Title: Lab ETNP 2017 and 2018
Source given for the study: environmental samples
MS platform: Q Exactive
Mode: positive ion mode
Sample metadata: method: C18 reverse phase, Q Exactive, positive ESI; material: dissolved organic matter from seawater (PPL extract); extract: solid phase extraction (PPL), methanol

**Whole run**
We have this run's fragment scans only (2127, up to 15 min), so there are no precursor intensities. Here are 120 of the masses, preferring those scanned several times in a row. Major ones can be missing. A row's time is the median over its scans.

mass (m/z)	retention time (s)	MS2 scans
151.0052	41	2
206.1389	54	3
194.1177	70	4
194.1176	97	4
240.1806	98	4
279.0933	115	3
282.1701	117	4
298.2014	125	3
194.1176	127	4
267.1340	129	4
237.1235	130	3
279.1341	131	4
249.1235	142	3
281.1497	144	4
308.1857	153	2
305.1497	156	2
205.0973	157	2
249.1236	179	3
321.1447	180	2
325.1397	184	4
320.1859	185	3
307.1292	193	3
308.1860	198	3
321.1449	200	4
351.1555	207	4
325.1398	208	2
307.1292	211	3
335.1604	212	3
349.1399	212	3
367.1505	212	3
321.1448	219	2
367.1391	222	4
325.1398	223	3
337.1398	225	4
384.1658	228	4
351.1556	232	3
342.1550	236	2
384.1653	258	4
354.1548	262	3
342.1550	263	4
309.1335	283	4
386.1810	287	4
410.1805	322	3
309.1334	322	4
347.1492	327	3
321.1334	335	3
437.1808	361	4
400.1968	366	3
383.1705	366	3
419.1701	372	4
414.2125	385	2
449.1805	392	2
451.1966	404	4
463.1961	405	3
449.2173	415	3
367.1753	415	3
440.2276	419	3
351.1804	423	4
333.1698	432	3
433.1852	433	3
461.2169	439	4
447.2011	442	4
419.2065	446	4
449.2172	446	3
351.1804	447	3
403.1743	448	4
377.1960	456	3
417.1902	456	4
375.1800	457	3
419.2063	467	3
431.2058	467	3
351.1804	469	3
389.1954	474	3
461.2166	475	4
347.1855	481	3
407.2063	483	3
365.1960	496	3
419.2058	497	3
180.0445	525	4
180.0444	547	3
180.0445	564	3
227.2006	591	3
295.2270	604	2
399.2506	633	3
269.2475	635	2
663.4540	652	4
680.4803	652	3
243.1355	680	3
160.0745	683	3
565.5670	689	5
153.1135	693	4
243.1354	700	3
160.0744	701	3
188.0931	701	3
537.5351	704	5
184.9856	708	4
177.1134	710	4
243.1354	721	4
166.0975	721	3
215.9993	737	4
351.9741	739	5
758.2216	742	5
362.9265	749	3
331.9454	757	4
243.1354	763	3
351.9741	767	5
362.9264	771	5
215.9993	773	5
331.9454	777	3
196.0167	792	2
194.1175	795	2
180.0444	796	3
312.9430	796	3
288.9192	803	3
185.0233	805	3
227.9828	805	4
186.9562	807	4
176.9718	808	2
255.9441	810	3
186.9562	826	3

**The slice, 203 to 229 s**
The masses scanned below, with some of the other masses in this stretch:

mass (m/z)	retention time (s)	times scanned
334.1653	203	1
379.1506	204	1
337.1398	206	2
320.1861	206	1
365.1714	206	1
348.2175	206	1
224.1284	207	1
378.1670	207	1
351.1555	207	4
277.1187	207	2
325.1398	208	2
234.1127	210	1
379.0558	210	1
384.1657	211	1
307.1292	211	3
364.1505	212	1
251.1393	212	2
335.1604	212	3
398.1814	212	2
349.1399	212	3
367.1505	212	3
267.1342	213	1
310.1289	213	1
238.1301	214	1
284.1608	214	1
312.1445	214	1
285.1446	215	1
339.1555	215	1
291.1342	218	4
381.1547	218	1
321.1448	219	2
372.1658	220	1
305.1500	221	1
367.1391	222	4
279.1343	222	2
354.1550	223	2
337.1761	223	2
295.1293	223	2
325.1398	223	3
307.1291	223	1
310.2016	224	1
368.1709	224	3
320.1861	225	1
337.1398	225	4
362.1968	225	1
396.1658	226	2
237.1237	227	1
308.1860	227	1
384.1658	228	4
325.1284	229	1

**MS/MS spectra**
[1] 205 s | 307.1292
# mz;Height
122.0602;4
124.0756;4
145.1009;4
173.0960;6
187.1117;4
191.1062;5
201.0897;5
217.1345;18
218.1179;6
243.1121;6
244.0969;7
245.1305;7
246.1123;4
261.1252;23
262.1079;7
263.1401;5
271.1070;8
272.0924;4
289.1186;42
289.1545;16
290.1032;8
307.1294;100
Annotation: Ion formula C15H19N2O5+; adduct and structure open. (p = 0.93)

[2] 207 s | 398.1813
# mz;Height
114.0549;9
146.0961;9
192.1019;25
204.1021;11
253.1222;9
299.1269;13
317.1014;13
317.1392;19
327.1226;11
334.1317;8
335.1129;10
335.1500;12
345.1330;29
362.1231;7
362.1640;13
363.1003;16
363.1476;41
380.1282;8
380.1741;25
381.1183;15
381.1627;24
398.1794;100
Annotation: Tentative composition C19H28NO8+. (p = 0.65)

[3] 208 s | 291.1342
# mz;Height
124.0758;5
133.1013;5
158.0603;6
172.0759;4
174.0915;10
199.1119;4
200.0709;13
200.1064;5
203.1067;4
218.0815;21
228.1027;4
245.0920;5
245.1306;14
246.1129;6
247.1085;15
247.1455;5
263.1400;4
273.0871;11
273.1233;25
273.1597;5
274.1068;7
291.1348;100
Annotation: Ion formula C15H19N2O4+; adduct and structure open. (p = 0.95)

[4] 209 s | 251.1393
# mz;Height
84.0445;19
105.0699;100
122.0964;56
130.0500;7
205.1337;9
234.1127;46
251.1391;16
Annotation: C13H19N2O3+; most likely C13H18N2O3 as [M+H]+. No structure assigned. (p = 0.99). Class: Carboxylic acids and derivatives.
Chance of each structure for C13H18N2O3 [M+H]+: 2-amino-5-oxo-5-(2-phenylethylamino)pentanoic acid, NC(CCC(=O)NCCc1ccccc1)C(=O)O (in silico) (0.23); not listed (0.77)

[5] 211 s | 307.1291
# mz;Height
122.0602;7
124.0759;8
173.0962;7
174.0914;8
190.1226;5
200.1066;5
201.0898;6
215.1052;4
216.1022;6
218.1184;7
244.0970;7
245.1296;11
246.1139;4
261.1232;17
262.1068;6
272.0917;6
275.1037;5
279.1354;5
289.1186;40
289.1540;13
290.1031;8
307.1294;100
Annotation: Ion formula C15H19N2O5+; adduct and structure open. (p = 1.00)

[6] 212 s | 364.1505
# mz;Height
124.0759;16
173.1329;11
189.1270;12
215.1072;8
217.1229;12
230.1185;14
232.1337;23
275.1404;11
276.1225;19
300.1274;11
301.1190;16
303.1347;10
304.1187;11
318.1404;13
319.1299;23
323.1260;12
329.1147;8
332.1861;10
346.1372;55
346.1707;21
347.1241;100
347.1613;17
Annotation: Ion formula C17H22N3O6+; adduct and structure open. (p = 0.96)

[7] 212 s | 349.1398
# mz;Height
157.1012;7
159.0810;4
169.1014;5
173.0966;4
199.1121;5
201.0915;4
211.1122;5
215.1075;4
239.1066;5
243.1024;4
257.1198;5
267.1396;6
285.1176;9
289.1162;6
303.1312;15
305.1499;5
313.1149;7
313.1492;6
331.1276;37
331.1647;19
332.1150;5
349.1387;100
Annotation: Neutral losses: CO2 to 305.1499. Ion formula C17H21N2O6+; adduct and structure open. This scan alone may not settle the call.

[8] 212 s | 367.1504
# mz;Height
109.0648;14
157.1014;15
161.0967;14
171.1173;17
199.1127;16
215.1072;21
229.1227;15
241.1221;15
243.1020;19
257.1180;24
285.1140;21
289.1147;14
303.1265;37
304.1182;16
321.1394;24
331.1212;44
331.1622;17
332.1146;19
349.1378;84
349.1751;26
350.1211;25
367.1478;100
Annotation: Neutral losses: H2O + NH3 to 332.1146. Low-mass fragments fit 171.1173 C13H15+, 157.1014 C12H13+, 109.0648 C7H9O+. No formula scored well. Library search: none.

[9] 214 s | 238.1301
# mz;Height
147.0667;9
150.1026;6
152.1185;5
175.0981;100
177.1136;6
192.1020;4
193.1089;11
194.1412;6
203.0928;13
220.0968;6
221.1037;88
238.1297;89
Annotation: C10H16N5O2+; most likely C10H15N5O2 as [M+H]+. No structure assigned. (p = 0.90)

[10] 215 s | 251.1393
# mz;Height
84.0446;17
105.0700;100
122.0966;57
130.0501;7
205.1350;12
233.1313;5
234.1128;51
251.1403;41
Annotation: C13H19N2O3+; most likely C13H18N2O3 as [M+H]+. No structure assigned. (p = 0.98). Class: Carboxylic acids and derivatives.
Chance of each structure for C13H18N2O3 [M+H]+: 2-amino-5-oxo-5-(2-phenylethylamino)pentanoic acid, NC(CCC(=O)NCCc1ccccc1)C(=O)O (in silico) (0.23); not listed (0.77)

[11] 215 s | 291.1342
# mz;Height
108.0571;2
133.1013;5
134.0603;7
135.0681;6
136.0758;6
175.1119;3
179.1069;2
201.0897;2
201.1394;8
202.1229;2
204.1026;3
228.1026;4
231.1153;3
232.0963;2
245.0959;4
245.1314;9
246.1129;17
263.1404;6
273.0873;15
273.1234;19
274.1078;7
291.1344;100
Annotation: Ion formula C15H19N2O4+; adduct and structure open. (p = 0.99)

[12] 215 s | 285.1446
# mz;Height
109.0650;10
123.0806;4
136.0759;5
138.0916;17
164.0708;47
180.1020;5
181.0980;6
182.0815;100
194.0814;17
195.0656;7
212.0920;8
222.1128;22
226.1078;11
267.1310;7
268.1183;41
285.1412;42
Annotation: Ion formula C13H21N2O5+; adduct and structure open. (p = 1.00)

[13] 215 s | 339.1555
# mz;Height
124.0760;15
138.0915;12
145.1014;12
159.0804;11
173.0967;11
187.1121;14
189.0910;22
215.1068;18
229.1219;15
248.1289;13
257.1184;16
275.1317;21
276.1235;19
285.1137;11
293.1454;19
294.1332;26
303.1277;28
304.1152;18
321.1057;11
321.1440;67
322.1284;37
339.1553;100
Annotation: Neutral losses: NH3 to 322.1284, H2O to 321.1440, CH3NO to 294.1332. Tentative composition C16H23N2O6+. (p = 0.56)

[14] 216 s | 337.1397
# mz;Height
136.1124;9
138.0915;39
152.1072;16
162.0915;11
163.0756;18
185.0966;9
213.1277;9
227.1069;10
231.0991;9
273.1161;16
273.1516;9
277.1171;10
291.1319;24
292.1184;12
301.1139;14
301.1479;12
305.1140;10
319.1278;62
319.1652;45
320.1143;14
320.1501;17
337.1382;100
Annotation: Neutral losses: NH3 to 320.1143, CH4O to 305.1140, CH3NO to 292.1184. C16H21N2O6+; most likely C16H20N2O6 as [M+H]+. No structure assigned.

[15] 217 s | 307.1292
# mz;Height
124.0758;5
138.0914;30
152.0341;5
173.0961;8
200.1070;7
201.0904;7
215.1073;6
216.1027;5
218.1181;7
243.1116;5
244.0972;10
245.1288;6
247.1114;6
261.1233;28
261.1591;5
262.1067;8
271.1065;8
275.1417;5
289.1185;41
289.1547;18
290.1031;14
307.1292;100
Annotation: Tentative composition C15H19N2O5+. (p = 0.85)

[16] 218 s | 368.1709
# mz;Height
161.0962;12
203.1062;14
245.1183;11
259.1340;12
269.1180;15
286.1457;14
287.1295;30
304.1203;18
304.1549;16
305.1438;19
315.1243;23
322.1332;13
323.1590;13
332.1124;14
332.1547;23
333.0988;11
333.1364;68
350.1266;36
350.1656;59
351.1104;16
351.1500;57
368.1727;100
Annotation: Neutral losses: CH2O2 + H2O to 304.1549. Tentative composition C18H26NO7+. This ion alone may not settle the call.

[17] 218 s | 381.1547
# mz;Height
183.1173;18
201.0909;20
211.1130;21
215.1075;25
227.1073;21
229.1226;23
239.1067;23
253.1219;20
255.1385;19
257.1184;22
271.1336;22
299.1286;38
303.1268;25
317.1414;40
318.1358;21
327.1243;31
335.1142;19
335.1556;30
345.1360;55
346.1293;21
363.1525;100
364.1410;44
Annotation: Neutral losses: 3 H2O to 327.1243, C6H12O6 to 201.0909. No formula scored well. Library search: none.

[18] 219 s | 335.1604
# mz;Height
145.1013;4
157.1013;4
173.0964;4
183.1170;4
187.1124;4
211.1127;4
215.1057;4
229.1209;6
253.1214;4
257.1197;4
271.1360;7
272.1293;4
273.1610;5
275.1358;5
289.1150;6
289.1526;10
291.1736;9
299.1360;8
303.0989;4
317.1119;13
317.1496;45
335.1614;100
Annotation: Neutral losses: H2O to 317.1496. Tentative composition C17H23N2O5+.

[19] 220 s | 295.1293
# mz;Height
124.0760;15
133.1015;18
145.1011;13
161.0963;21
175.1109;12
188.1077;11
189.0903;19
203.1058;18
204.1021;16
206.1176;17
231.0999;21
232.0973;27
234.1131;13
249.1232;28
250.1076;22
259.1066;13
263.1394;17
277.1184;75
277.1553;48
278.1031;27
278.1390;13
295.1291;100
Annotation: Ion formula C14H19N2O5+; adduct and structure open. (p = 0.99)

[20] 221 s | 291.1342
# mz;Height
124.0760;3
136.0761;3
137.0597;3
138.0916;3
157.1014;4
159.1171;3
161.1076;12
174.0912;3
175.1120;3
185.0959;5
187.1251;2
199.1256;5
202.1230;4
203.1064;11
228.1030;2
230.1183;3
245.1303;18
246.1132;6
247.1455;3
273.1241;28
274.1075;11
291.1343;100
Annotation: Ion formula C15H19N2O4+; adduct and structure open. (p = 0.99)

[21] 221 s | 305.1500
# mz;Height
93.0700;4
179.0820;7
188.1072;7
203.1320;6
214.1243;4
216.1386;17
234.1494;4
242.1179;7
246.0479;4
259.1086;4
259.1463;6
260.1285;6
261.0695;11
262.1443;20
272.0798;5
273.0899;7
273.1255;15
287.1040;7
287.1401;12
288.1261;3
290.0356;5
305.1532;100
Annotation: Neutral losses: H2O to 287.1401, HNCO to 262.1443, CH3NO to 260.1285, C2H6O to 259.1086. Low-mass fragments fit 93.0700 C7H9+. No formula scored well. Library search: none.

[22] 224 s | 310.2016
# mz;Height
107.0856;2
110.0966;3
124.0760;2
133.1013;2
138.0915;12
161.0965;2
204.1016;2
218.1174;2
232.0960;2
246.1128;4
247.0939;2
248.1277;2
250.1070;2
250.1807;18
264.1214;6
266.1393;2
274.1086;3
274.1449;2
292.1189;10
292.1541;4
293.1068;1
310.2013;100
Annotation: Ion formula C17H28NO4+; adduct and structure open. (p = 0.94)

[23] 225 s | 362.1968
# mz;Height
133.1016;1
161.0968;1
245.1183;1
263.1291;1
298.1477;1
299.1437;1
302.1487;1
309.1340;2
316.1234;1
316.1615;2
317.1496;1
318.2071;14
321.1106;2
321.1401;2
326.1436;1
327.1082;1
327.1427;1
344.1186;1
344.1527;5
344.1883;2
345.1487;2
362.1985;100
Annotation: Neutral losses: CO2 to 318.2071. C20H28NO5+; most likely C20H27NO5 as [M+H]+. No structure assigned.

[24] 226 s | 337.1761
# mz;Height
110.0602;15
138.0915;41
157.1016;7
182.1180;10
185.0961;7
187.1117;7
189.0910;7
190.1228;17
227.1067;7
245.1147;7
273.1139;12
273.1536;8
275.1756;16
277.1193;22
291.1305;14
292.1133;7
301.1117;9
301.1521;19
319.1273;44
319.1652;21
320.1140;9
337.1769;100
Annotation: Neutral losses: H2O to 319.1652. Tentative composition C17H25N2O5+. This ion alone may not settle the call. (p = 0.70)

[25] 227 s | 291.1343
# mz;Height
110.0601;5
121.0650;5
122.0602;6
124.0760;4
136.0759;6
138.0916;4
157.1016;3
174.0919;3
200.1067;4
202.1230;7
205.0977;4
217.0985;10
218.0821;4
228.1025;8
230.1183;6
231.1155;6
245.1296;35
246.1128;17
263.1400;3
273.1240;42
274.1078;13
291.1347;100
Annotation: Ion formula C15H19N2O4+; adduct and structure open. (p = 1.00)

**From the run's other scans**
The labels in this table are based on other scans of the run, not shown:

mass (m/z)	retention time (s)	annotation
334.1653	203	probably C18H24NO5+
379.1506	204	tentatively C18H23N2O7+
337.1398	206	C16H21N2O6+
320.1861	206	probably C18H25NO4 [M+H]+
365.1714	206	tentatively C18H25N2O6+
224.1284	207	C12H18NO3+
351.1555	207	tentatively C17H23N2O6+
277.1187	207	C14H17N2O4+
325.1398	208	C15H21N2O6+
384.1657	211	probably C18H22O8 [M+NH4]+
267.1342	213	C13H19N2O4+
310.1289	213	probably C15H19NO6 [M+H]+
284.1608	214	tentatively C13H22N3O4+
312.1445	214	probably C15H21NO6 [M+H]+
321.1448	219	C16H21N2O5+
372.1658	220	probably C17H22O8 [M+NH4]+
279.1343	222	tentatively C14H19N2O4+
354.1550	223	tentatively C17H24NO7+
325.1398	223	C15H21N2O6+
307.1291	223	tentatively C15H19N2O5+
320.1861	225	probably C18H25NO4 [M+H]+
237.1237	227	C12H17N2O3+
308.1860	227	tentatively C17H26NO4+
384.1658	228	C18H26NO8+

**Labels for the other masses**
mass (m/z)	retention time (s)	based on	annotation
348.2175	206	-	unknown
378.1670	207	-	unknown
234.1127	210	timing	probably [M+H-NH3]+ of the molecule that gives 251.1393 (C13H18N2O3)
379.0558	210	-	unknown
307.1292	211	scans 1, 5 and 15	C15H19N2O5+
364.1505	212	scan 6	C17H22N3O6+
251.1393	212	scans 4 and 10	probably C13H18N2O3 [M+H]+
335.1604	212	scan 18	tentatively C17H23N2O5+
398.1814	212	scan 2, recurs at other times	tentatively C19H28NO8+ (perhaps background, or a peak's tail)
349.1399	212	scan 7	probably C17H21N2O6+
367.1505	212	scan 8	unknown
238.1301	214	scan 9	probably C10H15N5O2 [M+H]+
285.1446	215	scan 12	C13H21N2O5+
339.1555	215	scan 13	tentatively C16H23N2O6+
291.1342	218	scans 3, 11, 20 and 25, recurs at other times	C15H19N2O4+ (perhaps background, or a peak's tail)
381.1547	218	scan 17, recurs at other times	unknown (perhaps background, or a peak's tail)
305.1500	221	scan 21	unknown
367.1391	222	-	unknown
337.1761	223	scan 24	tentatively C17H25N2O5+
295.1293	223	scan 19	C14H19N2O5+
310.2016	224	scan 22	C17H28NO4+
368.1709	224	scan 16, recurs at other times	tentatively C18H26NO7+ (perhaps background, or a peak's tail)
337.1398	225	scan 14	probably C16H20N2O6 [M+H]+
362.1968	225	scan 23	probably C20H27NO5 [M+H]+
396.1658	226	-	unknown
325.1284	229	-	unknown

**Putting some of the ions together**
- At 212 s, 2 masses probably come from one molecule, C13H18N2O3: 251.1393 [M+H]+ and 234.1127 [M+H-NH3]+.